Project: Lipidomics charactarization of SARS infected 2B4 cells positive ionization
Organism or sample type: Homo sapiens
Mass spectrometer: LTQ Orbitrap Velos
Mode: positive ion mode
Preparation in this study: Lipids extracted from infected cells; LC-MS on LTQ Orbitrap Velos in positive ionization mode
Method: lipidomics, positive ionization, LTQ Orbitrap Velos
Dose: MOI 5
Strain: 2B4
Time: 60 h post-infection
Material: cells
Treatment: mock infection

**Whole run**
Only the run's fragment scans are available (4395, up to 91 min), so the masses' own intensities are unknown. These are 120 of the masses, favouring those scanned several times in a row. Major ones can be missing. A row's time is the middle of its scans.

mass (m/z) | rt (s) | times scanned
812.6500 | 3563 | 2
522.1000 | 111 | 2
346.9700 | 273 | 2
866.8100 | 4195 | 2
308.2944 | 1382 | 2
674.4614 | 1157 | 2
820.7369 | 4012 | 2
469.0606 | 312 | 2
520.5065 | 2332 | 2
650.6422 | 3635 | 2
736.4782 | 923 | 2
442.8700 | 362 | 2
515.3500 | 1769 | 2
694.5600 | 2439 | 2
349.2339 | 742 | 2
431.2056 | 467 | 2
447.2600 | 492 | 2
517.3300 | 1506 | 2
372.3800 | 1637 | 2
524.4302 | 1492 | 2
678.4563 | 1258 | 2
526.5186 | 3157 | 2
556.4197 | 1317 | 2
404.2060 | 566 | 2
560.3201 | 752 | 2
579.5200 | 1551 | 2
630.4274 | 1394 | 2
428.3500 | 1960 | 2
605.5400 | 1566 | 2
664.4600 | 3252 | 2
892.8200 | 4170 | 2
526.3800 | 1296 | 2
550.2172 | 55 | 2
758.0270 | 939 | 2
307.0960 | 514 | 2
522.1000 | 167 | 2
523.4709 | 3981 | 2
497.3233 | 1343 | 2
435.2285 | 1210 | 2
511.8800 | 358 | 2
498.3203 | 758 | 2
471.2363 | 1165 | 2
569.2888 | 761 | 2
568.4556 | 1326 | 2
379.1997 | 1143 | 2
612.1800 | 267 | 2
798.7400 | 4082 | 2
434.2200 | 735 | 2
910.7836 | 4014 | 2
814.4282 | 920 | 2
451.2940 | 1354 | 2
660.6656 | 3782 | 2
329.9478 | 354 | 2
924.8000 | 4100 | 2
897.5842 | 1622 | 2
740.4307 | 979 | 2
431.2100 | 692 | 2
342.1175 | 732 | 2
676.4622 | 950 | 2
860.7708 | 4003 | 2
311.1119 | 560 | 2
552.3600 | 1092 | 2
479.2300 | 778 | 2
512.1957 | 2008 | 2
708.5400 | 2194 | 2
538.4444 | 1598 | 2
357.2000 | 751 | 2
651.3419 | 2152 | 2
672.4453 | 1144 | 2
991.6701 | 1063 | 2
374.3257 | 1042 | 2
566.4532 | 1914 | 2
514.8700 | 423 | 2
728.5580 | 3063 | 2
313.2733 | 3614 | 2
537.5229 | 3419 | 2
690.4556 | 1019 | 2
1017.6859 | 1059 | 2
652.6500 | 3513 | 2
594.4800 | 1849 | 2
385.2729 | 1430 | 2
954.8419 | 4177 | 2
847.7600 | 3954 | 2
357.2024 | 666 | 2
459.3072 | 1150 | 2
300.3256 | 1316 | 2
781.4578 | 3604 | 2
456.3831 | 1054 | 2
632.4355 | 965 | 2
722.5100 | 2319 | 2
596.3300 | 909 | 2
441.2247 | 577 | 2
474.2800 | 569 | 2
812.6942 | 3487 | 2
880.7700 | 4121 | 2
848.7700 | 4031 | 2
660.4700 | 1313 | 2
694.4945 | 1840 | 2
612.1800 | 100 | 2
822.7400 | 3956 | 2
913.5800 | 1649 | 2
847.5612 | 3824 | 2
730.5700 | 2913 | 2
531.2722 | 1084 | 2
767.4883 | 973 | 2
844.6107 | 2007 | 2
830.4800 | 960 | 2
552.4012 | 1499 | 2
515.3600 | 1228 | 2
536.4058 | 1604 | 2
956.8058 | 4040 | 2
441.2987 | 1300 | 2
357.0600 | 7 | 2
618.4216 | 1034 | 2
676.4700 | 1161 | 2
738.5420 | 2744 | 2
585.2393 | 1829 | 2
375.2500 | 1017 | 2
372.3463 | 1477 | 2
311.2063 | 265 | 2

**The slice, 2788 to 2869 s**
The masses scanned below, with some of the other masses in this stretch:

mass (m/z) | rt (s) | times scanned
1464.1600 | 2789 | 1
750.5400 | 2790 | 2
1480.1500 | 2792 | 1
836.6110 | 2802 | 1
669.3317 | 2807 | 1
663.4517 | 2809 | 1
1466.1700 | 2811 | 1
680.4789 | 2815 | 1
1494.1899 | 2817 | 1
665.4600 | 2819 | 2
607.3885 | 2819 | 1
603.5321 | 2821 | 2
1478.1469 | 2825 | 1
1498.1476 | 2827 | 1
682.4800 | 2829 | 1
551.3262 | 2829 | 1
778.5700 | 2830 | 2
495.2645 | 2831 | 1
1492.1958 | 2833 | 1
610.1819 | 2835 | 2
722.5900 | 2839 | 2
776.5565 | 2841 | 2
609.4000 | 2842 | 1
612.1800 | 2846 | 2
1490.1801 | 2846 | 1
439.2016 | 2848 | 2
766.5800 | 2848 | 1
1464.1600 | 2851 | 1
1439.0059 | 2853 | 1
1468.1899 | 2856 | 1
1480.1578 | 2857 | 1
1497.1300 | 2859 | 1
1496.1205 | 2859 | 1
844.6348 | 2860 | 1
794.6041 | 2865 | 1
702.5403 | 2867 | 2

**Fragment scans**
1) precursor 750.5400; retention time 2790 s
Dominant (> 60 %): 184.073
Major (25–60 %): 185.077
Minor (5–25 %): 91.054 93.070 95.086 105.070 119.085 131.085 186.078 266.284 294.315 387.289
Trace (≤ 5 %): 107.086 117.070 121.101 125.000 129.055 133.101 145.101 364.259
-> Best ion formula, uncertain: C43H77NO7P+. Estimated probability 0.82.
Peaks:
- m/z 387.289 C25H39O3+
- m/z 294.315 C20H40N+
- m/z 266.284 C18H36N+
- m/z 184.073 C5H15NO4P+
- m/z 133.101 C10H13+
- m/z 131.085 C10H11+
- m/z 125.000 C2H6O4P+
- m/z 121.101 C9H13+
- m/z 119.085 C9H11+
- m/z 117.070 C9H9+
- m/z 107.086 C8H11+
- m/z 105.070 C8H9+
- m/z 95.086 C7H11+
- m/z 93.070 C7H9+
- m/z 91.054 C7H7+

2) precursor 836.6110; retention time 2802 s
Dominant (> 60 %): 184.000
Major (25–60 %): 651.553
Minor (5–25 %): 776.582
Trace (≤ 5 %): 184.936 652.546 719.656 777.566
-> Best ion formula, uncertain: C48H87NO8P+. This scan alone may not settle the call. Estimated probability 0.66.
Peaks:
- m/z 719.656 C46H87O5+ (loss of C2NO3P)
- m/z 184.000 C3H7NO6P+

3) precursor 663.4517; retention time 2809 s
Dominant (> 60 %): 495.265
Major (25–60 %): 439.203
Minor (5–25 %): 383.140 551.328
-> Likely Tris(2,4-di-tert-butylphenyl)phosphate, CC(C)(C)c1ccc(OP(=O)(Oc2ccc(C(C)(C)C)cc2C(C)(C)C)Oc2ccc(C(C)(C)C)cc2C(C)(C)C)c(C(C)(C)C)c1 or a close isomer (C42H63O4P, [M+H]+). Estimated probability 0.83.
Peaks:
- m/z 551.328 C34H48O4P+ (loss of C8H16)
- m/z 495.265 C30H40O4P+ (loss of C12H24)
- m/z 439.203 C26H32O4P+
- m/z 383.140 C22H24O4P+
Candidates for C42H63O4P [M+H]+, with the chance of each:
- Tris(2,4-di-tert-butylphenyl)phosphate, CC(C)(C)c1ccc(OP(=O)(Oc2ccc(C(C)(C)C)cc2C(C)(C)C)Oc2ccc(C(C)(C)C)cc2C(C)(C)C)c(C(C)(C)C)c1, p=0.43
- tris(3,5-ditert-butylphenyl) phosphate, CC(C)(C)c1cc(OP(=O)(Oc2cc(C(C)(C)C)cc(C(C)(C)C)c2)Oc2cc(C(C)(C)C)cc(C(C)(C)C)c2)cc(C(C)(C)C)c1, p=0.03
- not listed, p=0.54

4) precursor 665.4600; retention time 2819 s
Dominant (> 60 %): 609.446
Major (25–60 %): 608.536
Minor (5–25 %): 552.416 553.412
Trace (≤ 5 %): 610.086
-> [M+H]+ of C42H63O4P; best candidate, uncertain: Tris(2,4-di-tert-butylphenyl)phosphate, CC(C)(C)c1ccc(OP(=O)(Oc2ccc(C(C)(C)C)cc2C(C)(C)C)Oc2ccc(C(C)(C)C)cc2C(C)(C)C)c(C(C)(C)C)c1. What was isolated is the M+2 isotope of that ion. Estimated probability 0.60.

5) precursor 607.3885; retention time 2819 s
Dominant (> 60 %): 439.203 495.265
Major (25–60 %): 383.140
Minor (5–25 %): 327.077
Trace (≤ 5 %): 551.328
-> C38H56O4P+; most likely C38H55O4P as [M+H]+. No structure assigned. Estimated probability 0.88.
Peaks:
- m/z 495.265 C30H40O4P+ (loss of C8H16)
- m/z 439.203 C26H32O4P+ (loss of C12H24)
- m/z 383.140 C22H24O4P+
- m/z 327.077 C18H16O4P+
Candidates for C38H55O4P [M+H]+, with the chance of each:
- CC(C)(C)c1ccc(OP(=O)(Oc2ccc(C(C)(C)C)cc2C(C)(C)C)Oc2ccc(C(C)(C)C)cc2C(C)(C)C)cc1 (in silico), p=0.16
- (2-tert-butylphenyl) bis(2,4-ditert-butylphenyl) phosphate, CC(C)(C)c1ccc(OP(=O)(Oc2ccccc2C(C)(C)C)Oc2ccc(C(C)(C)C)cc2C(C)(C)C)c(C(C)(C)C)c1, p=0.04
- not listed, p=0.80

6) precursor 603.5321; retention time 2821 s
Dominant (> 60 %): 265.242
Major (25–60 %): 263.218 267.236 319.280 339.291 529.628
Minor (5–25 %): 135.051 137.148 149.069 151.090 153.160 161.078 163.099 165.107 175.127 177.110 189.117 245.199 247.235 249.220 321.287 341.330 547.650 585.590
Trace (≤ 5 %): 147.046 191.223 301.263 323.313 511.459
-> Best ion formula, uncertain: C39H71O4+. Some main peaks are unassigned, so the spectrum may be mixed.

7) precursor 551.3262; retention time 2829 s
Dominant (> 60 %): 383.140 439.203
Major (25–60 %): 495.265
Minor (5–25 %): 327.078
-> Tentatively bis(2,4-ditert-butylphenyl) phenyl phosphate, CC(C)(C)c1ccc(OP(=O)(Oc2ccccc2)Oc2ccc(C(C)(C)C)cc2C(C)(C)C)c(C(C)(C)C)c1 or a related isomer (C34H47O4P, [M+H]+). Estimated probability 0.52.
Peaks:
- m/z 495.265 C30H40O4P+ (loss of C4H8)
- m/z 439.203 C26H32O4P+ (loss of C8H16)
- m/z 383.140 C22H24O4P+ (loss of C12H24)
- m/z 327.078 C18H16O4P+
Candidates for C34H47O4P [M+H]+, with the chance of each:
- bis(2,4-ditert-butylphenyl) phenyl phosphate, CC(C)(C)c1ccc(OP(=O)(Oc2ccccc2)Oc2ccc(C(C)(C)C)cc2C(C)(C)C)c(C(C)(C)C)c1, p=0.34
- not listed, p=0.66

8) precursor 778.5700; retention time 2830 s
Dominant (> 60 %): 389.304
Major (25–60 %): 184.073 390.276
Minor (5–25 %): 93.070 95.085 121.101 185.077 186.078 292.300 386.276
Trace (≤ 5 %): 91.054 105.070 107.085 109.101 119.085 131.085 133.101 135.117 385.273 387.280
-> Composition C45H81NO7P+; not identified further. Estimated probability 0.96.
Peaks:
- m/z 390.276 C20H41NO4P+
- m/z 389.304 C25H41O3+
- m/z 292.300 C20H38N+
- m/z 184.073 C5H15NO4P+
- m/z 135.117 C10H15+
- m/z 121.101 C9H13+
- m/z 119.085 C9H11+
- m/z 109.101 C8H13+
- m/z 107.085 C8H11+
- m/z 105.070 C8H9+
- m/z 95.085 C7H11+
- m/z 93.070 C7H9+
- m/z 91.054 C7H7+

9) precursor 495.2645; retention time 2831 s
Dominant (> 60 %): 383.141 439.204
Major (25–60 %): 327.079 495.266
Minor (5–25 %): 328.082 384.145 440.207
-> Composition C30H40O4P+; not identified further. Estimated probability 1.00. Likely class: Organic phosphoric acids and derivatives.
Peaks:
- m/z 495.266 C30H40O4P+ precursor
- m/z 439.204 C26H32O4P+ (loss of C4H8)
- m/z 383.141 C22H24O4P+ (loss of C8H16)
- m/z 327.079 C18H16O4P+ (loss of C12H24)

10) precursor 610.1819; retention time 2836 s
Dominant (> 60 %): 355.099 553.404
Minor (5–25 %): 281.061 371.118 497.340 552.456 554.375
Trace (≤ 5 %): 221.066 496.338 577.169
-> Reads as siloxane background ion. This scan alone may not settle the call. Estimated probability 0.93.

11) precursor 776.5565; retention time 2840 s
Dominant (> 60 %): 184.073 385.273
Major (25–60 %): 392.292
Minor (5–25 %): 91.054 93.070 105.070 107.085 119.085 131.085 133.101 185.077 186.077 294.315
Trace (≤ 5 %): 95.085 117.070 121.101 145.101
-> Composition C45H79NO7P+; not identified further. Estimated probability 0.99. Likely class: Glycerophospholipids.
Peaks:
- m/z 392.292 C20H43NO4P+
- m/z 385.273 C25H37O3+
- m/z 294.315 C20H40N+
- m/z 184.073 C5H15NO4P+
- m/z 145.101 C11H13+
- m/z 133.101 C10H13+
- m/z 131.085 C10H11+
- m/z 119.085 C9H11+
- m/z 107.085 C8H11+
- m/z 105.070 C8H9+
- m/z 95.085 C7H11+
- m/z 93.070 C7H9+
- m/z 91.054 C7H7+

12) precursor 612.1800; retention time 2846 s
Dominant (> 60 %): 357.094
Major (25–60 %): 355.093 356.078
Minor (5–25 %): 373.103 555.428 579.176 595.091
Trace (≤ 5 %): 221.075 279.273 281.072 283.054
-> Reads as siloxane background ion. This scan alone may not settle the call. Estimated probability 0.93.

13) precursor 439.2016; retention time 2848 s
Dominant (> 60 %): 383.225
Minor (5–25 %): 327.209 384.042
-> Best ion formula, uncertain: C26H32O4P+. This scan alone may not settle the call.

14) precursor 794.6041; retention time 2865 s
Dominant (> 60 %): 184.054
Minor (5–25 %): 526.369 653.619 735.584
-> Best ion formula, uncertain: C46H85NO7P+. This scan alone may not settle the call.

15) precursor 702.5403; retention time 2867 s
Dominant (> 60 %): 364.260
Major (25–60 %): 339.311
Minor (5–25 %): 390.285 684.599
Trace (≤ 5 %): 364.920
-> Best ion formula, uncertain: C39H77NO7P+. Estimated probability 0.82.
Peaks:
- m/z 364.260 C18H39NO4P+

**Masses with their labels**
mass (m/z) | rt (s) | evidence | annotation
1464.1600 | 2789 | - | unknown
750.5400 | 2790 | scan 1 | tentatively C43H77NO7P+
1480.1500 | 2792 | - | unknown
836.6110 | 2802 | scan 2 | tentatively C48H87NO8P+
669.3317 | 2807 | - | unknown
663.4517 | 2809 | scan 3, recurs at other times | likely Tris(2,4-di-tert-butylphenyl)phosphate or an isomer, C42H63O4P [M+H]+, usually a lab contaminant (perhaps background, or a peak's tail)
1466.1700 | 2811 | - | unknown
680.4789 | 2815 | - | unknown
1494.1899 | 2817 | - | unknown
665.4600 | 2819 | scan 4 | perhaps an isotope peak of C42H64O4P+
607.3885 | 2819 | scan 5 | probably C38H55O4P [M+H]+
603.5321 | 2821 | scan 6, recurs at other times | tentatively C39H71O4+ (the spectrum may be mixed) (perhaps background, or a peak's tail)
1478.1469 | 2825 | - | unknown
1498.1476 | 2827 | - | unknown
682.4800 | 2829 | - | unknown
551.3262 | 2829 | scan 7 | tentatively bis(2,4-ditert-butylphenyl) phenyl phosphate or an isomer, C34H47O4P [M+H]+, usually a lab contaminant
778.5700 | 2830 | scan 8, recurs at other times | C45H81NO7P+ (perhaps background, or a peak's tail)
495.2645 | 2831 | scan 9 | C30H40O4P+
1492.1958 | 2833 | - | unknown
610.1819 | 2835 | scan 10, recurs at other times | probably a siloxane background ion (perhaps background, or a peak's tail)
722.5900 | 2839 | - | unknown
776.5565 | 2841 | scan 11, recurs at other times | C45H79NO7P+ (perhaps background, or a peak's tail)
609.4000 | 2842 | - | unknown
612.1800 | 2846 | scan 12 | probably a siloxane background ion
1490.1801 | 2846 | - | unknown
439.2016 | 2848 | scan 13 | tentatively C26H32O4P+
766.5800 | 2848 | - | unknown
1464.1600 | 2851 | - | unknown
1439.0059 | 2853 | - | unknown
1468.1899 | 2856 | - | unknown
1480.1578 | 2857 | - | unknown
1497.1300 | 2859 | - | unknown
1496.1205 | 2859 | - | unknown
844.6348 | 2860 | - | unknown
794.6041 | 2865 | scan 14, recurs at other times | tentatively C46H85NO7P+ (perhaps background, or a peak's tail)
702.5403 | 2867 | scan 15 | tentatively C39H77NO7P+